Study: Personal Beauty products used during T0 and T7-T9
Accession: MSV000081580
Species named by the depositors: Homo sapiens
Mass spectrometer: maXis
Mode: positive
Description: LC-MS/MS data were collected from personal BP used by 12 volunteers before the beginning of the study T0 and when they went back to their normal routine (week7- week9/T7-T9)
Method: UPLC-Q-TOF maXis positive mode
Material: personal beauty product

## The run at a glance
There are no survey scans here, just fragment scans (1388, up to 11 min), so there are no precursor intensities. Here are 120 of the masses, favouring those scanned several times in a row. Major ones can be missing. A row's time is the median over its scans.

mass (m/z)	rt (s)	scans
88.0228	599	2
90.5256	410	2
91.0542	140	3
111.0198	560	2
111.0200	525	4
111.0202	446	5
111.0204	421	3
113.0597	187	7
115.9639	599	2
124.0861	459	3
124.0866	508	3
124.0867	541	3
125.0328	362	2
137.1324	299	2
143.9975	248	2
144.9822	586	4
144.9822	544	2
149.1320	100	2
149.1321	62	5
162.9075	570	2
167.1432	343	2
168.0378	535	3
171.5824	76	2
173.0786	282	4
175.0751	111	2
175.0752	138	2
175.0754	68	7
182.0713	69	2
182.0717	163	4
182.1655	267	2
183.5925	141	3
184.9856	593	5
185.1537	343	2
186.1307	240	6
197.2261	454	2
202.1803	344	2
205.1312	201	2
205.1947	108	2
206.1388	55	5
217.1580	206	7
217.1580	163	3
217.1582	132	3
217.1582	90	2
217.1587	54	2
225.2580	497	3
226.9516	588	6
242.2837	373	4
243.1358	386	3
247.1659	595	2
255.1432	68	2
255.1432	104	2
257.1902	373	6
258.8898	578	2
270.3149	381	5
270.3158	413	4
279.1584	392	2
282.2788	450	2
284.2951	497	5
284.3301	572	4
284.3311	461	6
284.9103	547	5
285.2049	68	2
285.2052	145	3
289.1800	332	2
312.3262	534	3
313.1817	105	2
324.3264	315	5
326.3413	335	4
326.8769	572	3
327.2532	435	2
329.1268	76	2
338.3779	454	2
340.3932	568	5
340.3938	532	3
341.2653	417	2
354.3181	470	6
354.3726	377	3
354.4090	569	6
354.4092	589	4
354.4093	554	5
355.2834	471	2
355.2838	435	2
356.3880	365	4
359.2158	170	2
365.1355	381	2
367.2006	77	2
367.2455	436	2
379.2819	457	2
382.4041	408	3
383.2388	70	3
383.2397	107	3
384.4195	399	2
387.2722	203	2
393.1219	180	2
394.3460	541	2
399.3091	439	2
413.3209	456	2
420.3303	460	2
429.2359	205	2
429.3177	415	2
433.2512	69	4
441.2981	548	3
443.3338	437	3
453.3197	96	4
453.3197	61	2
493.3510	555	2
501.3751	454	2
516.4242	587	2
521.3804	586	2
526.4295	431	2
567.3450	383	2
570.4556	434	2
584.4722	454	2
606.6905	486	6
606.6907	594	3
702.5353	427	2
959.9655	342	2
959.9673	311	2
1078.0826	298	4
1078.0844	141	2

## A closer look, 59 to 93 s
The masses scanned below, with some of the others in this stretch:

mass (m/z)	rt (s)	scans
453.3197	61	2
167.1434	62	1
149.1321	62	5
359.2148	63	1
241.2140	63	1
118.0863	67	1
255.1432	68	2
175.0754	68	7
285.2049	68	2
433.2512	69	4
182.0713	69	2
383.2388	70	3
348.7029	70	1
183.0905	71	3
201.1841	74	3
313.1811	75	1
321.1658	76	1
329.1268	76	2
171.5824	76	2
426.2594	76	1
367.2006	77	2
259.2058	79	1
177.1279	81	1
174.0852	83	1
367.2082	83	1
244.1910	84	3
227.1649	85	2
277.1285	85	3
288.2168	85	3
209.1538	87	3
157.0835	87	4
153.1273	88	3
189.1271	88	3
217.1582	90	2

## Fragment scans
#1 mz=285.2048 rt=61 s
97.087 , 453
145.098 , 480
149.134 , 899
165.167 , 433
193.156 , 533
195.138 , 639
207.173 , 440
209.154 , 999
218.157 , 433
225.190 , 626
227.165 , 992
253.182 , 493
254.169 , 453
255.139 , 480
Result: Ion formula probably C16H29O4+. This spectrum alone may not be enough to confirm it. Some main peaks are unassigned, so the spectrum may be mixed.

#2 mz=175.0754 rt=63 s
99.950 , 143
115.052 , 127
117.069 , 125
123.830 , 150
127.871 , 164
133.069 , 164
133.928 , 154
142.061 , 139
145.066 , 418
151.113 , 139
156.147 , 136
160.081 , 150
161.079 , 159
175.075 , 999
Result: Ion formula probably C11H11O2+. Some main peaks are unassigned, so the spectrum may be mixed.

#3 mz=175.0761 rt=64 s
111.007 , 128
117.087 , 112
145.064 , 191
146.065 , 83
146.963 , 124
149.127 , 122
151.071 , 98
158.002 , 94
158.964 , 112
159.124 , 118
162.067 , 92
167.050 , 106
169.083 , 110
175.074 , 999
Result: Precursor loses CH2O to 145.064. Formula: undetermined. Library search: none.

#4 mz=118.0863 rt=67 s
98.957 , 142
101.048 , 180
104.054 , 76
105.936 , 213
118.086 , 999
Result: Ion formula probably C5H12NO2+.

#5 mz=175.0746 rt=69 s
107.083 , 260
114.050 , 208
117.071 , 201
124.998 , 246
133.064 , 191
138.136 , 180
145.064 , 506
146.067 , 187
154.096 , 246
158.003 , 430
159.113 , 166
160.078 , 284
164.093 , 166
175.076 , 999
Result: Precursor loses CH2O to 145.064, C2H2O to 133.064. Low-mass fragments fit 117.071 C9H9+. Formula: undetermined. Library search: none.

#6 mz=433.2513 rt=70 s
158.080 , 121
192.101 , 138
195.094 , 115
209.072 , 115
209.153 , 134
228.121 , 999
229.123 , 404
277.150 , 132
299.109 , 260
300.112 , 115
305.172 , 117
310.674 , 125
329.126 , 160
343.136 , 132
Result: Ion formula probably C18H38N2NaO8+. This ion alone may not settle the call. Confidence 0.56.
Peak formulas, by exact mass:
  158.080 C7H12NO3+

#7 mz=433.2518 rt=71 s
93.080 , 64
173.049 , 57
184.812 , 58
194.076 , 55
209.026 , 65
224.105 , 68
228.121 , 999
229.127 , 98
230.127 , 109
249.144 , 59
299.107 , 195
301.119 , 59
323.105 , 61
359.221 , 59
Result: Tentatively Dexpanthenol, CC(C)(CO)C(O)C(=O)NCCCO (C9H19NO4, [2M+Na]+). This ion alone may not settle the call. Confidence 0.68.
Peak formulas, by exact mass:
  249.144 C10H21N2O5+
  209.026 C4H10NaO8+

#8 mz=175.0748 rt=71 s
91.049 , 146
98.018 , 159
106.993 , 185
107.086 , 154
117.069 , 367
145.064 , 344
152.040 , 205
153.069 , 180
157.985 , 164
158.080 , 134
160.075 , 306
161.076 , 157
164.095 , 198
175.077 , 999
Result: Precursor loses CH2O to 145.064. Low-mass fragments fit 107.086 C8H11+. Formula: undetermined. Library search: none.

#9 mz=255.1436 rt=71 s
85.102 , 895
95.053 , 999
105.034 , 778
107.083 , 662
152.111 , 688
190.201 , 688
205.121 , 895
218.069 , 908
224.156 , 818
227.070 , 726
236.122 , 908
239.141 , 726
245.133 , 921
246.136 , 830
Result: Low-mass fragments fit 85.102 C6H13+. Formula: undetermined. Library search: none.

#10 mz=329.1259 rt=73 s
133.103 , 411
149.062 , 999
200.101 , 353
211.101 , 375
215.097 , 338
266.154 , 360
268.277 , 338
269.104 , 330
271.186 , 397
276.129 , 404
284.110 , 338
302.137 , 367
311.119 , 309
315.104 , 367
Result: Precursor loses C2H4O2 to 269.104, C6H12O6 to 149.062. Formula: undetermined. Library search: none.

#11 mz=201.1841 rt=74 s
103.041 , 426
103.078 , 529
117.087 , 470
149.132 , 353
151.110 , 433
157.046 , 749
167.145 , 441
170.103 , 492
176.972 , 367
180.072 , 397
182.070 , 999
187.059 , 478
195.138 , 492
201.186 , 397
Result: Ion formula probably C12H25O2+. This scan alone may not settle the call. Some main peaks are unassigned, so the spectrum may be mixed.

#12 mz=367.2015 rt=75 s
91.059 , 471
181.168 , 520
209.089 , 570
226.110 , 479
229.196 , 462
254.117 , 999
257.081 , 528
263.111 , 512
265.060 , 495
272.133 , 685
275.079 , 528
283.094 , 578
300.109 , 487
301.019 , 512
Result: Ion formula probably C22H27N2O3+. Some main peaks are unassigned, so the spectrum may be mixed.

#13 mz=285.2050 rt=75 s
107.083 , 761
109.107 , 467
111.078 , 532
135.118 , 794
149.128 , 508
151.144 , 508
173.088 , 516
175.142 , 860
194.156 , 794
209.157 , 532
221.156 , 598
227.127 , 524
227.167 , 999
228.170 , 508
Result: Low-mass fragments fit 135.118 C10H15+. Formula: undetermined. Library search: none.

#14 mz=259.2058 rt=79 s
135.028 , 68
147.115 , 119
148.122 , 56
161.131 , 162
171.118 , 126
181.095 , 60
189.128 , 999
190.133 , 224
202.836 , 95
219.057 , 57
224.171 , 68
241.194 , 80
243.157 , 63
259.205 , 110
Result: C18H27O+; most likely C18H26O as [M+H]+. No structure assigned. This scan alone may not settle the call. Confidence 0.76.
Possible structures for C18H26O [M+H]+ (probability):
  0.39 Tonalide, CC(=O)c1cc2c(cc1C)C(C)(C)C(C)CC2(C)C
  0.04 traseolide, CC(=O)c1cc2c(cc1C)C(C)(C)C(C)C2C(C)C
  0.57 other
Peak formulas, by exact mass:
  259.205 precursor
  241.194 C18H25+ loss of H2O
  189.128 C13H17O+ loss of C5H10
  171.118 C13H15+ loss of C5H12O
  161.131 C12H17+ loss of C6H10O

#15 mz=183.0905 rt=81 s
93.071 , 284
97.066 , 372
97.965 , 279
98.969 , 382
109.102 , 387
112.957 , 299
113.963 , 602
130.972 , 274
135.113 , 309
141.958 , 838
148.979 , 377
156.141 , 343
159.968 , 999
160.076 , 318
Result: Low-mass fragments fit 109.102 C8H13+, 93.071 C7H9+. Formula: undetermined. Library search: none.

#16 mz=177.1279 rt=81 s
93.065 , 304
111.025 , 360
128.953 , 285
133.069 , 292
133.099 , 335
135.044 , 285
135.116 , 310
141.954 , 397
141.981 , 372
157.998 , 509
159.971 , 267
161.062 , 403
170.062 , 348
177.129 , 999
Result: The ion is C12H17O+. Possibly formed in the source. Some main peaks are unassigned, so the spectrum may be mixed.

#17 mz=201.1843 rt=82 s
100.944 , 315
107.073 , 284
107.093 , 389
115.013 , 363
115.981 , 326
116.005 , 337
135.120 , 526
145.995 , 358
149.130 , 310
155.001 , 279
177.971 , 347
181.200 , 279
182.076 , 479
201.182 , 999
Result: Formula: undetermined. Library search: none.

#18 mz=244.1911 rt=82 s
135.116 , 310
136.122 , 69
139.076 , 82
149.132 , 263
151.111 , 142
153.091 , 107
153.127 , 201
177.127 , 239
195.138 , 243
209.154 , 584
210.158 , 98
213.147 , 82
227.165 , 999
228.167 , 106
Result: [M+NH4]+ of C13H22O3; probably Methyl dihydrojasmonate, CCCCCC1C(=O)CCC1CC(=O)OC or a near isomer. Confidence 0.88.
Possible structures for C13H22O3 [M+NH4]+ (probability):
  0.36 Methyl dihydrojasmonate, CCCCCC1C(=O)CCC1CC(=O)OC
  0.04 methyl 2-(3-oxo-1-pentylcyclopentyl)acetate, CCCCCC1(CC(=O)OC)CCC(=O)C1
  0.03 methyl 2-(5-tert-butyl-2-oxocyclohexyl)acetate, COC(=O)CC1CC(C(C)(C)C)CCC1=O
  0.03 methyl (3S)-3-[(1S)-2-oxocyclopentyl]heptanoate, CCCCC(CC(=O)OC)C1CCCC1=O
  0.54 other
Peak formulas, by exact mass:
  227.165 C13H23O3+ loss of NH3
  213.147 C12H21O3+ loss of CH5N
  209.154 C13H21O2+ loss of H2O + NH3
  195.138 C12H19O2+
  177.127 C12H17O+
  153.127 C10H17O+ loss of C3H9NO2
  151.111 C10H15O+
  149.132 C11H17+
  135.116 C10H15+

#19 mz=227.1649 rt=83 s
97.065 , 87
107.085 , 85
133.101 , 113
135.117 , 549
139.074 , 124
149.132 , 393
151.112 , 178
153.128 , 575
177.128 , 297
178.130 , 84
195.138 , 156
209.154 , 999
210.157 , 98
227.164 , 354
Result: The ion is C13H23O3+. Confidence 1.00.
Peak formulas, by exact mass:
  227.164 precursor
  209.154 C13H21O2+ loss of H2O
  195.138 C12H19O2+ loss of CH4O
  177.128 C12H17O+
  153.128 C10H17O+ loss of C3H6O2
  151.112 C10H15O+ loss of C3H8O2
  149.132 C11H17+ loss of C2H6O3
  135.117 C10H15+ loss of C3H8O3
  133.101 C10H13+
  107.085 C8H11+
  97.065 C6H9O+

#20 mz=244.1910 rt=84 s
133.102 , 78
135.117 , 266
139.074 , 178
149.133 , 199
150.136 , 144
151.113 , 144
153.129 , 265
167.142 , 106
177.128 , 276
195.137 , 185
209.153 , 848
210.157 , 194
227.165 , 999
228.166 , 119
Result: [M+NH4]+ of C13H22O3; probably Methyl dihydrojasmonate, CCCCCC1C(=O)CCC1CC(=O)OC or a near isomer. Confidence 0.87.
Possible structures for C13H22O3 [M+NH4]+ (probability):
  0.35 Methyl dihydrojasmonate, CCCCCC1C(=O)CCC1CC(=O)OC
  0.04 methyl 2-(3-oxo-1-pentylcyclopentyl)acetate, CCCCCC1(CC(=O)OC)CCC(=O)C1
  0.03 methyl 2-(5-tert-butyl-2-oxocyclohexyl)acetate, COC(=O)CC1CC(C(C)(C)C)CCC1=O
  0.03 methyl (3S)-3-[(1S)-2-oxocyclopentyl]heptanoate, CCCCC(CC(=O)OC)C1CCCC1=O
  0.55 other
Peak formulas, by exact mass:
  227.165 C13H23O3+ loss of NH3
  209.153 C13H21O2+ loss of H2O + NH3
  195.137 C12H19O2+
  177.128 C12H17O+
  167.142 C11H19O+ loss of C2H7NO2
  151.113 C10H15O+
  149.133 C11H17+
  135.117 C10H15+
  133.102 C10H13+

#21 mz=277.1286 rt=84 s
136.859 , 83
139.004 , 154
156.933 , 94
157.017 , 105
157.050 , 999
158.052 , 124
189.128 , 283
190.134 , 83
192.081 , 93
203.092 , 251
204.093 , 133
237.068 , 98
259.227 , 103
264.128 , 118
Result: Tentatively Triethyl citrate, CCOC(=O)CC(O)(CC(=O)OCC)C(=O)OCC (C12H20O7, [M+H]+). Confidence 0.62. Class: Carboxylic acids and derivatives.
Possible structures for C12H20O7 [M+H]+ (probability):
  0.62 Triethyl citrate, CCOC(=O)CC(O)(CC(=O)OCC)C(=O)OCC
  0.04 triethyl 1-hydroxypropane-1,2,3-tricarboxylate, CCOC(=O)CC(C(=O)OCC)C(O)C(=O)OCC
  0.34 other
Peak formulas, by exact mass:
  203.092 C9H15O5+ loss of C3H6O2
  157.050 C7H9O4+

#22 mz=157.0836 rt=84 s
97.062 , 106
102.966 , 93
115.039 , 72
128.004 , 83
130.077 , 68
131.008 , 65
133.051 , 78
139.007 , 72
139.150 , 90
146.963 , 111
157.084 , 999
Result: Ion formula probably C6H14NaO3+. This ion alone may not settle the call.

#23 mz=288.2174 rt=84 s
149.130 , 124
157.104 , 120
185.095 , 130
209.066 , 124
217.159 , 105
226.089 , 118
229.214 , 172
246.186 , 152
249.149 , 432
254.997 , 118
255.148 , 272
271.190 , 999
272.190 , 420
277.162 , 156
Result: Ion formula probably C15H30NO4+. Some main peaks are unassigned, so the spectrum may be mixed.

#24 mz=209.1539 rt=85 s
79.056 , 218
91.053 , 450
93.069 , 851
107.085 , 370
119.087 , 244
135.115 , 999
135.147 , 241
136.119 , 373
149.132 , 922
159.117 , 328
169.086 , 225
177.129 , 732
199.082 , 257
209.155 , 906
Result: The ion is C13H21O2+. Confidence 1.00.
Peak formulas, by exact mass:
  209.155 precursor
  177.129 C12H17O+ loss of CH4O
  159.117 C12H15+
  149.132 C11H17+ loss of C2H4O2
  135.115 C10H15+ loss of C3H6O2
  107.085 C8H11+
  93.069 C7H9+
  91.053 C7H7+

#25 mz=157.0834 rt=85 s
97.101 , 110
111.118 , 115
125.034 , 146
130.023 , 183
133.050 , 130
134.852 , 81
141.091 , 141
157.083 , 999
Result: Ion formula probably C6H14NaO3+. This ion alone may not settle the call.

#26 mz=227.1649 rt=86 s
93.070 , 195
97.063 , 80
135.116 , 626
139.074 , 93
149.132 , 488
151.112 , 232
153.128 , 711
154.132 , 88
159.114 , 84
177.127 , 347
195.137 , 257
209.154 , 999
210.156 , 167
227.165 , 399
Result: The ion is C13H23O3+. Confidence 1.00.
Peak formulas, by exact mass:
  227.165 precursor
  209.154 C13H21O2+ loss of H2O
  195.137 C12H19O2+ loss of CH4O
  177.127 C12H17O+
  153.128 C10H17O+ loss of C3H6O2
  151.112 C10H15O+ loss of C3H8O2
  149.132 C11H17+ loss of C2H6O3
  139.074 C8H11O2+ loss of C5H12O
  135.116 C10H15+ loss of C3H8O3
  93.070 C7H9+

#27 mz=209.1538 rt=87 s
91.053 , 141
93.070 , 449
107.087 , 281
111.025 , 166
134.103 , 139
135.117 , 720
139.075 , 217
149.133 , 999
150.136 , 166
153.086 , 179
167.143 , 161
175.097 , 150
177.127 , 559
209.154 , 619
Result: The ion is C13H21O2+. Confidence 1.00.
Possible structures for C13H22O3 [M+H-H2O]+ (probability):
  0.24 Methyl dihydrojasmonate, CCCCCC1C(=O)CCC1CC(=O)OC
  0.76 other
Peak formulas, by exact mass:
  209.154 precursor
  177.127 C12H17O+ loss of CH4O
  167.143 C11H19O+ loss of C2H2O
  149.133 C11H17+ loss of C2H4O2
  139.075 C8H11O2+ loss of C5H10
  135.117 C10H15+ loss of C3H6O2
  93.070 C7H9+

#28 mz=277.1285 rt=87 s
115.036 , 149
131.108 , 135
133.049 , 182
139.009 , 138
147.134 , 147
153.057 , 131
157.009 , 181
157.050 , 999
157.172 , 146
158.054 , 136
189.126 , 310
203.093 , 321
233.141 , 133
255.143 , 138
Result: Tentatively Triethyl citrate, CCOC(=O)CC(O)(CC(=O)OCC)C(=O)OCC (C12H20O7, [M+H]+). Some main peaks are unassigned, so the spectrum may be mixed.

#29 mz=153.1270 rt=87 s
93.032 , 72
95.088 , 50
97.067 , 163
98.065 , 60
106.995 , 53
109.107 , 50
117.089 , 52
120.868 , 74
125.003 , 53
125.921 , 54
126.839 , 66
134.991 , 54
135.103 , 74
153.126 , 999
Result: Ion formula probably C10H17O+. This scan alone may not settle the call.

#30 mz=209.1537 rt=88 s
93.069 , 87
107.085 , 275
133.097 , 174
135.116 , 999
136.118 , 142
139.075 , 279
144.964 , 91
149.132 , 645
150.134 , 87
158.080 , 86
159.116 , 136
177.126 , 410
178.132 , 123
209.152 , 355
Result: The ion is C13H21O2+. Confidence 1.00.
Peak formulas, by exact mass:
  209.152 precursor
  177.126 C12H17O+ loss of CH4O
  159.116 C12H15+
  149.132 C11H17+ loss of C2H4O2
  139.075 C8H11O2+ loss of C5H10
  135.116 C10H15+ loss of C3H6O2
  107.085 C8H11+
  93.069 C7H9+

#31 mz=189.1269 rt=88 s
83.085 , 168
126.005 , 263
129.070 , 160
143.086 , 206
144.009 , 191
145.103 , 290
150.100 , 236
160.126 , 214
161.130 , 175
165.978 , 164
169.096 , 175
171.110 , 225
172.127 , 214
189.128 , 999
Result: Ion formula probably C13H17O+. This scan alone may not settle the call. Some main peaks are unassigned, so the spectrum may be mixed.

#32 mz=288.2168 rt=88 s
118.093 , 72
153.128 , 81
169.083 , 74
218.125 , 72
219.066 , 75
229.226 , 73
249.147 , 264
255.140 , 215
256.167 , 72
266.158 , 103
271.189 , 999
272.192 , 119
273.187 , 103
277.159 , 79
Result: Ion formula probably C15H30NO4+. Confidence 0.66.
Possible structures for C15H26O4 [M+NH4]+ (probability):
  0.11 Ethylene brassylate, O=C1CCCCCCCCCCCC(=O)OCCO1
  0.89 other
Peak formulas, by exact mass:
  271.189 C15H27O4+ loss of NH3
  153.128 C10H17O+

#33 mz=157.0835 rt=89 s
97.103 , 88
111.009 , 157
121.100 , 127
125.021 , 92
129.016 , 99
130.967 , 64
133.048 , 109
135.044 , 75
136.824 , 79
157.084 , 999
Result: The ion is C6H14NaO3+. This ion alone may not settle the call.

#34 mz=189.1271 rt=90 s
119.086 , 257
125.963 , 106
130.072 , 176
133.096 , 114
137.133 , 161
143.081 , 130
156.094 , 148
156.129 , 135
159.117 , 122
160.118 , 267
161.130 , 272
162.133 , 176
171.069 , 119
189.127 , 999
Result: Ion formula probably C13H17O+. This scan alone may not settle the call.

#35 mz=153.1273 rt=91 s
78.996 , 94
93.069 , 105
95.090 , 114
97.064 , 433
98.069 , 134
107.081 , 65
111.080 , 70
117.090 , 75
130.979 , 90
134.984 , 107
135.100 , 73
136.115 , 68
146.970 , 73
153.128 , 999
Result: Ion formula probably C10H17O+.

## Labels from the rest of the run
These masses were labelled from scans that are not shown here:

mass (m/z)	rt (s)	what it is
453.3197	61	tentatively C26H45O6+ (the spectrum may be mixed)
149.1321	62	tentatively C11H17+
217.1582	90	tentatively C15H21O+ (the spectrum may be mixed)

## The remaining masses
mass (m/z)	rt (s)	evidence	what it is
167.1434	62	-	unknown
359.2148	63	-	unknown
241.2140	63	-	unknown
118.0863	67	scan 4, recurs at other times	tentatively C5H12NO2+ (perhaps background, or a peak's tail)
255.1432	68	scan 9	unknown
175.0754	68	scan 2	tentatively C11H11O2+ (the spectrum may be mixed)
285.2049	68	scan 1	tentatively C16H29O4+ (the spectrum may be mixed)
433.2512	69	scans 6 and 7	tentatively Dexpanthenol, C9H19NO4 [2M+Na]+
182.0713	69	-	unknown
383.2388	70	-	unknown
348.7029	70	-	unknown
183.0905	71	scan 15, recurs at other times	unknown (perhaps background, or a peak's tail)
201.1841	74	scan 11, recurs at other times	tentatively C12H25O2+ (the spectrum may be mixed) (perhaps background, or a peak's tail)
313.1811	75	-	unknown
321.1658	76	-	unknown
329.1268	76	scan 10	unknown
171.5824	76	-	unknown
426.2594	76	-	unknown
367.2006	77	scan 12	tentatively C22H27N2O3+ (the spectrum may be mixed)
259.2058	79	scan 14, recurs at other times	probably C18H26O [M+H]+ (perhaps background, or a peak's tail)
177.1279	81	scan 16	probably C12H17O+ (the spectrum may be mixed)
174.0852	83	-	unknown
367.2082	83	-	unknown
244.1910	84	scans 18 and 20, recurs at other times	likely Methyl dihydrojasmonate or an isomer, C13H22O3 [M+NH4]+ (perhaps background, or a peak's tail)
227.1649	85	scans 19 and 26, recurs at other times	C13H23O3+ (perhaps background, or a peak's tail)
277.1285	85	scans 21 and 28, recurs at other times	tentatively Triethyl citrate, C12H20O7 [M+H]+, usually a lab contaminant (perhaps background, or a peak's tail)
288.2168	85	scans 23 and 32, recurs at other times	tentatively C15H30NO4+ (the spectrum may be mixed) (perhaps background, or a peak's tail)
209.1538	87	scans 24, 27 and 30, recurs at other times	C13H21O2+ (perhaps background, or a peak's tail)
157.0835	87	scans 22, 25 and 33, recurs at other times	tentatively C6H14NaO3+ (perhaps background, or a peak's tail)
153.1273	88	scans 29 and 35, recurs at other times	tentatively C10H17O+ (perhaps background, or a peak's tail)
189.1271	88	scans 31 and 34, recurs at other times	tentatively C13H17O+ (the spectrum may be mixed) (perhaps background, or a peak's tail)